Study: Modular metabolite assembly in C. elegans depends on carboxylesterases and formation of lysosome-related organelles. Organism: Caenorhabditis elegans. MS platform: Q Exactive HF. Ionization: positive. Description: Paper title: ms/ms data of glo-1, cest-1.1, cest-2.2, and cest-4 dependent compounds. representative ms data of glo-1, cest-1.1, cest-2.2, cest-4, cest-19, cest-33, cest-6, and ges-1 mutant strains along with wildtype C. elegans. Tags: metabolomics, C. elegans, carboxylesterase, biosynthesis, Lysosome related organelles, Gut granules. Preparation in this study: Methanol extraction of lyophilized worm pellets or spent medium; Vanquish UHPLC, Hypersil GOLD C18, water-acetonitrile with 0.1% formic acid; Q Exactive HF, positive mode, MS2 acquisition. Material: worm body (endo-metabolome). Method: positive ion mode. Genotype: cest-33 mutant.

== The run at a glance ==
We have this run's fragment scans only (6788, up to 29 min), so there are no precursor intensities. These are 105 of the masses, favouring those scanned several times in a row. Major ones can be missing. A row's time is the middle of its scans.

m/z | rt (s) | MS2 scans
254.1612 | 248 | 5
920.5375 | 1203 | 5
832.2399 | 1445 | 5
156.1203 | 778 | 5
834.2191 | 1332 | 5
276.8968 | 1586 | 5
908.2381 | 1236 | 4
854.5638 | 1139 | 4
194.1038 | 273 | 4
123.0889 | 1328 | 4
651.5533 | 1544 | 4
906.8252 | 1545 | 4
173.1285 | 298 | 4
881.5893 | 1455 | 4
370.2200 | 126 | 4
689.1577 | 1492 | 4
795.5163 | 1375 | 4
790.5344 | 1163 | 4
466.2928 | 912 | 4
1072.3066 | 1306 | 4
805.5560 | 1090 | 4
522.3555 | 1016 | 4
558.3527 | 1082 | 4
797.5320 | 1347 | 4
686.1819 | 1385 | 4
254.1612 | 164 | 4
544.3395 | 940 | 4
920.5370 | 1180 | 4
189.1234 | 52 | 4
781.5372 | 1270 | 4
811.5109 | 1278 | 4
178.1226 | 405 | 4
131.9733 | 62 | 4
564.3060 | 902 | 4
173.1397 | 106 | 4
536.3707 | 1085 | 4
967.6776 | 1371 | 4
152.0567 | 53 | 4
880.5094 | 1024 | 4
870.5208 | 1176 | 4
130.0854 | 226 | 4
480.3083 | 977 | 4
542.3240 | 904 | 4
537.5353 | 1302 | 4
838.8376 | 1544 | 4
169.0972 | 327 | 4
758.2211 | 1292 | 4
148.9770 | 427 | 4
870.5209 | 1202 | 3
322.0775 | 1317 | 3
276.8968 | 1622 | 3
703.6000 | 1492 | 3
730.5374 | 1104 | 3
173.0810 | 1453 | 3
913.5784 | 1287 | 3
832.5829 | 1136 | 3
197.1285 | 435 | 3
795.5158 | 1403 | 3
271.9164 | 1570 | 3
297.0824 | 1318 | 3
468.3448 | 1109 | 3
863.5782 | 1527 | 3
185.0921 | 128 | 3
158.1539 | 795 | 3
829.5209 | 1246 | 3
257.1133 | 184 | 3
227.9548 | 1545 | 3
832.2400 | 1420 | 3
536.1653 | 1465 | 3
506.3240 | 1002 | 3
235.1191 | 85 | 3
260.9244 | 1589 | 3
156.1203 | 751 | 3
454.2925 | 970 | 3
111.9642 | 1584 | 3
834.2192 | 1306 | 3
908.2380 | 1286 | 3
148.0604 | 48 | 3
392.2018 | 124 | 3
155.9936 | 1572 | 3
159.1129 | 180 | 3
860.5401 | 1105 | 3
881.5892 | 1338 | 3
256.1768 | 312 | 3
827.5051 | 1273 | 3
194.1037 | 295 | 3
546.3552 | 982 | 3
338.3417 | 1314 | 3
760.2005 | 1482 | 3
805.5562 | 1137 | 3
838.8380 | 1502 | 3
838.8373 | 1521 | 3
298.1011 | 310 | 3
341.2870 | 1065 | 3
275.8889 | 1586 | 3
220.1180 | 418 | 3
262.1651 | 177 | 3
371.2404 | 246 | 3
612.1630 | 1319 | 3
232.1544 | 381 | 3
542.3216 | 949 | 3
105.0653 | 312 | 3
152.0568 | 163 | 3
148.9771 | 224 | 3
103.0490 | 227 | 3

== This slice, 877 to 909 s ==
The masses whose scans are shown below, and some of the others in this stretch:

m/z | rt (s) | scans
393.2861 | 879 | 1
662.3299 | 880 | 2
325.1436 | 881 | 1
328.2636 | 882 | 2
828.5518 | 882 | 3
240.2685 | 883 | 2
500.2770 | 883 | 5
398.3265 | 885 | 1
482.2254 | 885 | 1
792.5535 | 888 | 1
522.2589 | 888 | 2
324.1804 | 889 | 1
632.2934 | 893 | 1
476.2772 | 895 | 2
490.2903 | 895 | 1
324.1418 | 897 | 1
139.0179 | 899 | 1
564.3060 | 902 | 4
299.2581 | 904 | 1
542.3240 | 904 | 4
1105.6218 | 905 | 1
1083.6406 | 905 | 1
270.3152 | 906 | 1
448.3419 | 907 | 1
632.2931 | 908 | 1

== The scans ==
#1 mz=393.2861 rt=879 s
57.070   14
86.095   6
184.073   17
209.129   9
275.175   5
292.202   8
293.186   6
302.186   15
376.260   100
Best ion formula, uncertain: C21H37N4O3+.

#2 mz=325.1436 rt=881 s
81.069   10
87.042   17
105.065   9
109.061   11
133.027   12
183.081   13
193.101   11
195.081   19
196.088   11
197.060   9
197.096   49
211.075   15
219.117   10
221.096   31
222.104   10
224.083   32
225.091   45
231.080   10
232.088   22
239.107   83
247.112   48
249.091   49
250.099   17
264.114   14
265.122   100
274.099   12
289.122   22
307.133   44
Small ions: 105.065 C3H9N2O2+, 81.069 C6H9+.

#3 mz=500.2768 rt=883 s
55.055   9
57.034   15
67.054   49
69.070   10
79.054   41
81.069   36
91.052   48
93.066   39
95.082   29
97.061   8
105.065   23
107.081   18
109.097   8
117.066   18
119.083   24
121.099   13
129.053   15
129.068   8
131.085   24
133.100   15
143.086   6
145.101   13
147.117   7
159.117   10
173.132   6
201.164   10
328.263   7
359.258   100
Best ion formula, uncertain: C23H44NNaO7P+. This scan alone may not settle the call.
Annotated peaks:
  147.117 C11H15+
  145.101 C11H13+
  143.086 C11H11+
  133.100 C10H13+
  131.085 C10H11+
  81.069 C6H9+
  79.054 C6H7+
  69.070 C5H9+
  67.054 C5H7+
  57.034 C3H5O+
  55.055 C4H7+

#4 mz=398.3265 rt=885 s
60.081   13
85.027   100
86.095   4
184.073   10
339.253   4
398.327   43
Ion formula C23H44NO4+; adduct and structure open. Class: Fatty Acyls.
Annotated peaks:
  398.327 precursor
  86.095 C5H12N+
  85.027 C4H5O2+
  60.081 C3H10N+

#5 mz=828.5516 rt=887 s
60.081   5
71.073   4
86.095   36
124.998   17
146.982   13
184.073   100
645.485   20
Best ion formula, uncertain: C46H80NNaO8P+.

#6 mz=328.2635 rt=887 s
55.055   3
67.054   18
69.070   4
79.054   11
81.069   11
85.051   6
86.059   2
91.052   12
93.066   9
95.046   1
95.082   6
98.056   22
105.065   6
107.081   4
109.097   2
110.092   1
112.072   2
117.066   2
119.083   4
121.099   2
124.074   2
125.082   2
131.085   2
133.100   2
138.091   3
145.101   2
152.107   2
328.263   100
Small ions: 133.100 C10H13+, 131.085 C10H11+, 125.082 C5H9N4+, 107.081 C3H11N2O2+, 105.065 C3H9N2O2+, 81.069 C6H9+.

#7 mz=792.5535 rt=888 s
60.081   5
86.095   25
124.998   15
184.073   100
Precursor ion composition C45H79NO8P+; no structure assigned.
Annotated peaks:
  124.998 C2H6O4P+
  86.095 C5H12N+
  60.081 C3H10N+

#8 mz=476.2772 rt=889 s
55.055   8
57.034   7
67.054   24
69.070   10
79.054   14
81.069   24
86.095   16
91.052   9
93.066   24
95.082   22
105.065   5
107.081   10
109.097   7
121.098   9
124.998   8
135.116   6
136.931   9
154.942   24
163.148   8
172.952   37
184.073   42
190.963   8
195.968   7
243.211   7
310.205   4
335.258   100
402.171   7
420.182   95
Best ion formula, uncertain: C23H43NO7P+.

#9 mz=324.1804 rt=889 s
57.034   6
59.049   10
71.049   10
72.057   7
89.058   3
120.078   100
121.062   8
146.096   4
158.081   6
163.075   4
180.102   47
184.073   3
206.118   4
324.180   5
Best ion formula, uncertain: C17H26NO5+. The call may need more than this one scan.
Annotated peaks:
  324.180 precursor
  71.049 C4H7O+
  59.049 C3H7O+
  57.034 C3H5O+

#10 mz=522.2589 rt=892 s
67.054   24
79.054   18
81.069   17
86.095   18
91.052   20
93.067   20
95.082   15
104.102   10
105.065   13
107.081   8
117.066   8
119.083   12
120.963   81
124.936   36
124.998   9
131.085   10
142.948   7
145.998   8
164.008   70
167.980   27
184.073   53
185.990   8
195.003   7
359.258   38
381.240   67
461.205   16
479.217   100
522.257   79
Small ions: 131.085 C10H11+, 107.081 C3H11N2O2+, 105.065 C3H9N2O2+, 81.069 C6H9+.

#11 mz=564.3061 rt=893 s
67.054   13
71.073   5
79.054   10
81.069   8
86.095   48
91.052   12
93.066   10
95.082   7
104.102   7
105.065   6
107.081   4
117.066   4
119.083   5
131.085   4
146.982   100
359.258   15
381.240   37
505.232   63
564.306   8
Ion formula C28H48NNaO7P+; adduct and structure open.

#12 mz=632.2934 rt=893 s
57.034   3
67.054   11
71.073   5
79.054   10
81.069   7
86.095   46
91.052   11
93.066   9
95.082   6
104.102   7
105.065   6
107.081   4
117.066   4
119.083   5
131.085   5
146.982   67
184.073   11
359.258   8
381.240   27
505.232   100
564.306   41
Small ions: 131.085 C10H11+, 105.065 C3H9N2O2+, 81.069 C6H9+.

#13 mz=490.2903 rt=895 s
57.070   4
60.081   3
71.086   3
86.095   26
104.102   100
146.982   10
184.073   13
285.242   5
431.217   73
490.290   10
Ion formula C22H46NNaO7P+; adduct and structure open. This ion alone may not settle the call.

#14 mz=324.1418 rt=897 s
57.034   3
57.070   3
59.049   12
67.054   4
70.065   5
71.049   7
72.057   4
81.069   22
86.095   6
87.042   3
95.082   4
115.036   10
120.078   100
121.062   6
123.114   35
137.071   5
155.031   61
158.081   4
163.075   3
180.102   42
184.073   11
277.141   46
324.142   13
C14H23NNaO6+; most likely C14H23NO6 as [M+Na]+. No structure assigned. Class: Fatty Acyls. This scan alone may not settle the call.
Annotated peaks:
  324.142 precursor
  121.062 C6H10NaO+
  120.078 C6H11NNa+
  115.036 C3H8NaO3+
  86.095 C5H12N+
  81.069 C6H9+
  71.049 C4H7O+
  70.065 C4H8N+
  67.054 C5H7+
  59.049 C3H7O+

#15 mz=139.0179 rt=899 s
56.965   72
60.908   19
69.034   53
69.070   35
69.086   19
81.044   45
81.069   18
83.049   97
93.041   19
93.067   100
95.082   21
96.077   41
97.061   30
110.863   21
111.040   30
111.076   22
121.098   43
Unknown.

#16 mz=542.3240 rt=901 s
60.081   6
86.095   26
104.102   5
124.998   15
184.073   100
Ion formula C28H49NO7P+; adduct and structure open. This scan alone may not settle the call.

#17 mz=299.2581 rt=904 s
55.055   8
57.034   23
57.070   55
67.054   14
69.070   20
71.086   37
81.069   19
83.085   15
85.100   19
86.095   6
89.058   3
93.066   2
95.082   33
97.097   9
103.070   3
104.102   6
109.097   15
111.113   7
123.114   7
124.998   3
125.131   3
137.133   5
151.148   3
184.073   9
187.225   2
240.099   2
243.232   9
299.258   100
Small ions: 83.085 C6H11+, 81.069 C6H9+.

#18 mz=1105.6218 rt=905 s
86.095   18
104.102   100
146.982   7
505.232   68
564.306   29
Best ion formula, uncertain: C56H96N2NaO14P2+. Much of the strong signal is not assigned to this ion.

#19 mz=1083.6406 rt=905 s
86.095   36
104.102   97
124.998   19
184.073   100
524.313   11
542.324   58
Ion formula C56H97N2O14P2+; adduct and structure open. This ion alone may not settle the call. Much of the strong signal is not assigned to this ion.

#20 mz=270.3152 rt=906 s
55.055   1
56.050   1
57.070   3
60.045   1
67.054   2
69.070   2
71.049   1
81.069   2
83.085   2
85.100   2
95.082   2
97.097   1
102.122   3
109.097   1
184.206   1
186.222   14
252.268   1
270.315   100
Not annotated.

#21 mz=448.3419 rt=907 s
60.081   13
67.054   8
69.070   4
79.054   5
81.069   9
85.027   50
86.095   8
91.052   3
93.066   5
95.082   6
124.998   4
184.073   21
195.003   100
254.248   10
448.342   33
Best ion formula, uncertain: C27H46NO4+.

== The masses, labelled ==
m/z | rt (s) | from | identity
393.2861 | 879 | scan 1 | tentatively C21H37N4O3+
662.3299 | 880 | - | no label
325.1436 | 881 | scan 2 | no label
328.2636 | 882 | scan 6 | no label
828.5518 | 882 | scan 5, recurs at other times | tentatively C46H80NNaO8P+ (perhaps background, or a peak's tail)
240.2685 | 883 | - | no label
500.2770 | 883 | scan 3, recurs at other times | tentatively C23H44NNaO7P+ (perhaps background, or a peak's tail)
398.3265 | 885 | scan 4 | C23H44NO4+
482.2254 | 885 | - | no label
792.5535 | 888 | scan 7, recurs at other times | C45H79NO8P+ (perhaps background, or a peak's tail)
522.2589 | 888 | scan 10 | no label
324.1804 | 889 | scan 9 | tentatively C17H26NO5+
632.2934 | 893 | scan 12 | no label
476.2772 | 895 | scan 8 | tentatively C23H43NO7P+
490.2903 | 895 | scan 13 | probably C22H46NNaO7P+
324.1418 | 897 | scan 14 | probably C14H23NO6 [M+Na]+
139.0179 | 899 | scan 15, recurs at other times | no label (perhaps background, or a peak's tail)
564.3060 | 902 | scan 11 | probably C28H48NNaO7P+
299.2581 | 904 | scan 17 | no label
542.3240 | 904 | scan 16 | probably C28H49NO7P+
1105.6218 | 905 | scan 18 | tentatively C56H96N2NaO14P2+ (the spectrum may be mixed)
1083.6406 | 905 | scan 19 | probably C56H97N2O14P2+ (the spectrum may be mixed)
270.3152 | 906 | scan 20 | no label
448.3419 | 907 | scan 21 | tentatively C27H46NO4+
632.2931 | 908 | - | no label